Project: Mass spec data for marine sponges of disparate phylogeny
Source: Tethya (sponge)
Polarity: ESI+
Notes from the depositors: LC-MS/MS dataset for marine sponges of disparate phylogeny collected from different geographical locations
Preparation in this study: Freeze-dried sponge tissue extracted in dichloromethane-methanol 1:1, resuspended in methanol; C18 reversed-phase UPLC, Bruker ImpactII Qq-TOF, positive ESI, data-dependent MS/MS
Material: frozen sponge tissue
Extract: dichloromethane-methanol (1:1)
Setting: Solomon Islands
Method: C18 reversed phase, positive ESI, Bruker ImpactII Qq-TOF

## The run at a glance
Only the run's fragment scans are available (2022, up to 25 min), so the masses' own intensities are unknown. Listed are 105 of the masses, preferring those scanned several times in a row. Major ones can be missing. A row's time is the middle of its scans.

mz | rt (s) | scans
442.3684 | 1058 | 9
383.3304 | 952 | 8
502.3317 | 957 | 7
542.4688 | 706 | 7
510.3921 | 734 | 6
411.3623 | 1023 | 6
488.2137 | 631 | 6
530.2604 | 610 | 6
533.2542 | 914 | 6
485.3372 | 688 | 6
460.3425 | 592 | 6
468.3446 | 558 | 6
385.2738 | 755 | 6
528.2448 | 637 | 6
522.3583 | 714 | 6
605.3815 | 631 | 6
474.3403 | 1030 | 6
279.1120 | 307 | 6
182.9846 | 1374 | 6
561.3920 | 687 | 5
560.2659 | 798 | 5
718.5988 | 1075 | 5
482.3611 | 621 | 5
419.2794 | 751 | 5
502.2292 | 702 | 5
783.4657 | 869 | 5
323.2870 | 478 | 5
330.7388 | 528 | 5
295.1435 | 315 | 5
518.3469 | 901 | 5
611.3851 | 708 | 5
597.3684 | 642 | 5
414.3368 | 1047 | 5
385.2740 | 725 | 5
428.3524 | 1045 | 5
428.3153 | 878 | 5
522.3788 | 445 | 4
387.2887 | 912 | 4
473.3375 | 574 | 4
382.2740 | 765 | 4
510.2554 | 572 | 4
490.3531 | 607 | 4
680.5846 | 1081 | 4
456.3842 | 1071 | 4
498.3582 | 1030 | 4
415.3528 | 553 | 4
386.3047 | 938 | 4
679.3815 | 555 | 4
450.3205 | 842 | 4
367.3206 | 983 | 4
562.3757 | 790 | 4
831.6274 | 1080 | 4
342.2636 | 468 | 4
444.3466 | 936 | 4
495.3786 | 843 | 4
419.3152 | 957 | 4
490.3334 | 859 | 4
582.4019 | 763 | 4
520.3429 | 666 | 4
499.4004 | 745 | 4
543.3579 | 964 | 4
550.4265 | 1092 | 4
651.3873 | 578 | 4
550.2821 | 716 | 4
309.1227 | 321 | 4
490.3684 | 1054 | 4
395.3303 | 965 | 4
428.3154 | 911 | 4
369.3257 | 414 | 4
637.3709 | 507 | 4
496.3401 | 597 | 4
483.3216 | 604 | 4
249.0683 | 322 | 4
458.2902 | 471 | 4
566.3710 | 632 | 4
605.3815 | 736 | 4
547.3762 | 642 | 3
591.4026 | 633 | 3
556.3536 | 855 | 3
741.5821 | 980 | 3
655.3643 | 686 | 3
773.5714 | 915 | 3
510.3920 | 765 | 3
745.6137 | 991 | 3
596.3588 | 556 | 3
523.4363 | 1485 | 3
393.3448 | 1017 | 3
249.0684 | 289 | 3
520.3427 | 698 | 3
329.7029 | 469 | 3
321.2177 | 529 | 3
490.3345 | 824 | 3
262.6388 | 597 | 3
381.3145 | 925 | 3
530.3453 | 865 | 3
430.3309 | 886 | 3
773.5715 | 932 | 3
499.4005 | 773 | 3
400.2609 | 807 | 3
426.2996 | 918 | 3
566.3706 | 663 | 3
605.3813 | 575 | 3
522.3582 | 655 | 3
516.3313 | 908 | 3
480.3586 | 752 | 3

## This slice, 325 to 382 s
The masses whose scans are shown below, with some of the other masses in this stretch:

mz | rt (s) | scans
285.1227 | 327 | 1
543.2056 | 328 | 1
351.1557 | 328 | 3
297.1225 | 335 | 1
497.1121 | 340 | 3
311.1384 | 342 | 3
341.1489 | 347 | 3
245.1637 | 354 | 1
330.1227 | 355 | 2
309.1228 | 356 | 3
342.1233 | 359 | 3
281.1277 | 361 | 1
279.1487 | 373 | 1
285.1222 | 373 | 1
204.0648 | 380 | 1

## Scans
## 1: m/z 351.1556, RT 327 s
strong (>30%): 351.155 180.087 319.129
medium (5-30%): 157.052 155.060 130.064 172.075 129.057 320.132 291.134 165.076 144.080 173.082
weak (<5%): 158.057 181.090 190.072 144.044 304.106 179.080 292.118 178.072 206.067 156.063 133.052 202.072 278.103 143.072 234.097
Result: Mass differences fit CH4O to 319.129, C2H4O2 to 291.134. Tentative formulas, best first: C17H23N2O6+ 0.16. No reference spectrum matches.

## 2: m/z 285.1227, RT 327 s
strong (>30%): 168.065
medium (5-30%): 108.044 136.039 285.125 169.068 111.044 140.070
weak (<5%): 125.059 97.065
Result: Tentative formulas, best first: C16H17N2O3+ 0.87. The first would be C16H16N2O3 as [M+H]+. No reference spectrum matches.

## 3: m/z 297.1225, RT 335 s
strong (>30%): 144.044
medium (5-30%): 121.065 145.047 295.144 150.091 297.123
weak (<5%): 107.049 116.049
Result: Peaks explained: 150.091 C9H12NO+, 144.044 C9H6NO+, 121.065 C8H9O+. Tentative composition C17H17N2O3+.

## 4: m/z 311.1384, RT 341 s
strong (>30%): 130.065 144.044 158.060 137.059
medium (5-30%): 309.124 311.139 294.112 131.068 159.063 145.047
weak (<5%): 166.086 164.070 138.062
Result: Assigned product ions: 144.044 C9H6NO+, 130.065 C9H8N+. C18H19N2O3+; most likely C18H18N2O3 as [M+H]+. No structure assigned.
Candidates for C18H18N2O3 [M+H]+, with the chance of each:
0.05 O=C(CNCCc1ccc(O)c(O)c1)c1c[nH]c2ccccc12 (in silico)
0.05 N-[2-(3,4-dihydroxyphenyl)ethyl]-2-(1H-indol-3-yl)acetamide, O=C(Cc1c[nH]c2ccccc12)NCCc1ccc(O)c(O)c1 (in silico)
0.90 none of these

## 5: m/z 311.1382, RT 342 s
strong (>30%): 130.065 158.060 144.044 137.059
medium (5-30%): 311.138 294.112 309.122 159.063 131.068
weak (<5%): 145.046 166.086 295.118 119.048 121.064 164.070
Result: Assigned product ions: 158.060 C10H8NO+, 144.044 C9H6NO+, 137.059 C8H9O2+, 130.065 C9H8N+. C18H19N2O3+; most likely C18H18N2O3 as [M+H]+. No structure assigned.
Candidates for C18H18N2O3 [M+H]+, with the chance of each:
0.05 O=C(CNCCc1ccc(O)c(O)c1)c1c[nH]c2ccccc12 (in silico)
0.05 N-[2-(3,4-dihydroxyphenyl)ethyl]-2-(1H-indol-3-yl)acetamide, O=C(Cc1c[nH]c2ccccc12)NCCc1ccc(O)c(O)c1 (in silico)
0.90 none of these

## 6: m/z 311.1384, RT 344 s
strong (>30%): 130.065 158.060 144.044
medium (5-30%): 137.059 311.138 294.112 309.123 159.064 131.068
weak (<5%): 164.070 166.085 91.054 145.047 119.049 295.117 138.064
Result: Assigned ions: 158.060 C10H8NO+, 144.044 C9H6NO+, 130.065 C9H8N+. C18H19N2O3+; most likely C18H18N2O3 as [M+H]+. No structure assigned.
Candidates for C18H18N2O3 [M+H]+, with the chance of each:
0.05 O=C(CNCCc1ccc(O)c(O)c1)c1c[nH]c2ccccc12 (in silico)
0.05 N-[2-(3,4-dihydroxyphenyl)ethyl]-2-(1H-indol-3-yl)acetamide, O=C(Cc1c[nH]c2ccccc12)NCCc1ccc(O)c(O)c1 (in silico)
0.90 none of these

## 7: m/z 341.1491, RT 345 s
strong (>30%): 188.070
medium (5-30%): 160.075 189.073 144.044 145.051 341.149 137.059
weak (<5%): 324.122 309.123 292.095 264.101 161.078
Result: Assigned product ions: 324.122 C19H18NO4+, 309.123 C18H17N2O3+, 188.070 C11H10NO2+, 160.075 C10H10NO+, 144.044 C9H6NO+, 137.059 C8H9O2+. C19H21N2O4+; most likely C19H20N2O4 as [M+H]+. No structure assigned.

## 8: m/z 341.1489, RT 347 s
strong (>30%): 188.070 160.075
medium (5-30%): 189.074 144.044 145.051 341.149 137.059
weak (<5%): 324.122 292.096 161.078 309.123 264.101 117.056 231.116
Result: Assigned ions: 188.070 C11H10NO2+, 160.075 C10H10NO+, 144.044 C9H6NO+, 137.059 C8H9O2+. C19H21N2O4+; most likely C19H20N2O4 as [M+H]+. No structure assigned.

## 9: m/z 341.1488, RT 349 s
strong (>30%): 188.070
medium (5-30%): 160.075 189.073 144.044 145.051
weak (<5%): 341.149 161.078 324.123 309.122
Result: Fragments: 188.070 C11H10NO2+, 160.075 C10H10NO+, 144.044 C9H6NO+. C19H21N2O4+; most likely C19H20N2O4 as [M+H]+. No structure assigned.

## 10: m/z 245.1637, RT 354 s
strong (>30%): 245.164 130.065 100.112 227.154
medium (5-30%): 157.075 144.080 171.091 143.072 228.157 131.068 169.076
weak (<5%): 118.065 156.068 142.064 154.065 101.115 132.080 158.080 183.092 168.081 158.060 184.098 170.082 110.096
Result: C15H21N2O+; most likely C15H20N2O as [M+H]+. No structure assigned.
Candidates for C15H20N2O [M+H]+, with the chance of each:
0.50 1-(1H-indol-3-yl)-2-(3-methylbutylamino)ethanone, CC(C)CCNCC(=O)c1c[nH]c2ccccc12
0.19 1-(1H-indol-3-yl)-2-(pentylamino)ethanone, CCCCCNCC(=O)c1c[nH]c2ccccc12
0.31 none of these

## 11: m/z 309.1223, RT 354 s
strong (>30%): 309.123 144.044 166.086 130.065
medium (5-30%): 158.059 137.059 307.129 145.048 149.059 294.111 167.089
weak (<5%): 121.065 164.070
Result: Fragments: 166.086 C9H12NO2+, 158.059 C10H8NO+, 149.059 C9H9O2+, 144.044 C9H6NO+, 137.059 C8H9O2+, 130.065 C9H8N+. C18H17N2O3+; most likely C18H16N2O3 as [M+H]+. No structure assigned.

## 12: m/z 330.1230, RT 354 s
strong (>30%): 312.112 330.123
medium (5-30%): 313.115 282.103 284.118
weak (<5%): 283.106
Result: Mass differences fit H2O to 312.112, CH2O2 to 284.118. Tentative formulas, best first: C20H16N3O2+ 0.86. The first would be C20H15N3O2 as [M+H]+. If C20H16N3O2+: fragments: 312.112 C20H14N3O+, 284.118 C19H14N3+, 282.103 C19H12N3+. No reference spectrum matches.

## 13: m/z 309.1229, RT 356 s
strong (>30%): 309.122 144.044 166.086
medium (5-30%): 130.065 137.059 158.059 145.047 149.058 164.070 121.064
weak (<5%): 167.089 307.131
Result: C18H17N2O3+; most likely C18H16N2O3 as [M+H]+. No structure assigned.

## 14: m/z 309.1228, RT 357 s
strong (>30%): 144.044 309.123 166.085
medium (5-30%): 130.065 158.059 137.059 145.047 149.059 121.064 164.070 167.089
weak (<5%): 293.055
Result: Fragments: 166.085 C9H12NO2+, 158.059 C10H8NO+, 144.044 C9H6NO+, 130.065 C9H8N+. C18H17N2O3+; most likely C18H16N2O3 as [M+H]+. No structure assigned.

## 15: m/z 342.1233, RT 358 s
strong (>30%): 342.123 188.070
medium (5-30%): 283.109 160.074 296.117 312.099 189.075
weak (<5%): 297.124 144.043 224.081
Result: Mass differences fit CH2O2 to 296.117. Tentative formulas, best first: C21H16N3O2+ 0.82. The first would be C21H15N3O2 as [M+H]+. If C21H16N3O2+: peaks explained: 296.117 C20H14N3+, 224.081 C13H10N3O+, 188.070 C11H10NO2+, 160.074 C10H10NO+, 144.043 C9H6NO+. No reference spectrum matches.

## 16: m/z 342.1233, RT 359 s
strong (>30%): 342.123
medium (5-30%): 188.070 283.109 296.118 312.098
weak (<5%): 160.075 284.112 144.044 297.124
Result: Mass differences fit CH2O2 to 296.118. Tentative formulas, best first: C21H16N3O2+ 0.81. The first would be C21H15N3O2 as [M+H]+. If C21H16N3O2+: assigned product ions: 296.118 C20H14N3+, 188.070 C11H10NO2+, 160.075 C10H10NO+, 144.044 C9H6NO+. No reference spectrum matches.

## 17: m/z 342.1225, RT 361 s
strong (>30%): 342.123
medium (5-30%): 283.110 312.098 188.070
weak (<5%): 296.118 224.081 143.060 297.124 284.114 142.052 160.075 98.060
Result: Mass differences fit CH2O2 to 296.118. Fragment formulas: 296.118 C20H14N3+, 188.070 C11H10NO2+. Tentative composition C21H16N3O2+.

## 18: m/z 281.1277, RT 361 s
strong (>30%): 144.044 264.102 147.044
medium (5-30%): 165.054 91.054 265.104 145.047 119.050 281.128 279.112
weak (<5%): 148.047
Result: Mass differences fit NH3 to 264.102. Peaks explained: 264.102 C17H14NO2+, 147.044 C9H7O2+, 144.044 C9H6NO+, 91.054 C7H7+. C17H17N2O2+; most likely C17H16N2O2 as [M+H]+. No structure assigned.

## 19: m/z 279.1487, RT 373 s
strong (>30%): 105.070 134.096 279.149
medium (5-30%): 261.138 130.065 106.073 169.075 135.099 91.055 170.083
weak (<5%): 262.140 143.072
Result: Mass differences fit H2O to 261.138. Assigned ions: 261.138 C18H17N2+, 169.075 C11H9N2+, 134.096 C9H12N+, 130.065 C9H8N+, 105.070 C8H9+, 91.055 C7H7+. Likely 1-(1H-indol-3-yl)-2-(2-phenylethylamino)ethanone, O=C(CNCCc1ccccc1)c1c[nH]c2ccccc12 (C18H18N2O, [M+H]+). Class: Indoles and derivatives.
Candidates for C18H18N2O [M+H]+, with the chance of each:
0.74 1-(1H-indol-3-yl)-2-(2-phenylethylamino)ethanone, O=C(CNCCc1ccccc1)c1c[nH]c2ccccc12
0.26 none of these

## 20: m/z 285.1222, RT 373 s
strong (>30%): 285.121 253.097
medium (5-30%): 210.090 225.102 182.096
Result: Mass differences fit CH4O to 253.097, C2H4O2 to 225.102, C2H5NO2 to 210.090. Fragment formulas: 253.097 C15H13N2O2+, 225.102 C14H13N2O+, 210.090 C14H12NO+. C16H17N2O3+; most likely C16H16N2O3 as [M+H]+. No structure assigned.

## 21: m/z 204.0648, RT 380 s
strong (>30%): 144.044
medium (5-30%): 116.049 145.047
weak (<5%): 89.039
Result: Fragment formulas: 144.044 C9H6NO+, 116.049 C8H6N+. Composition C11H10NO3+; not identified further.

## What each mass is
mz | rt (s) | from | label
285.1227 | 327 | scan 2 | unknown
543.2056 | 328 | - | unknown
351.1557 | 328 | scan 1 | unknown
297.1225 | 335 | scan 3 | tentatively C17H17N2O3+
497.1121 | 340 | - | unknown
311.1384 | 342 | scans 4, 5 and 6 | probably C18H18N2O3 [M+H]+
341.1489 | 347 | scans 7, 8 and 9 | probably C19H20N2O4 [M+H]+
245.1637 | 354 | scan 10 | probably C15H20N2O [M+H]+
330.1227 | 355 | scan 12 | unknown
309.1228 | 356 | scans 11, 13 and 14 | probably C18H16N2O3 [M+H]+
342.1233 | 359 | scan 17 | tentatively C21H16N3O2+
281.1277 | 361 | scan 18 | probably C17H16N2O2 [M+H]+
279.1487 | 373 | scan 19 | likely 1-(1H-indol-3-yl)-2-(2-phenylethylamino)ethanone, C18H18N2O [M+H]+
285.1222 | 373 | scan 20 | probably C16H16N2O3 [M+H]+
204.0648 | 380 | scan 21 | C11H10NO3+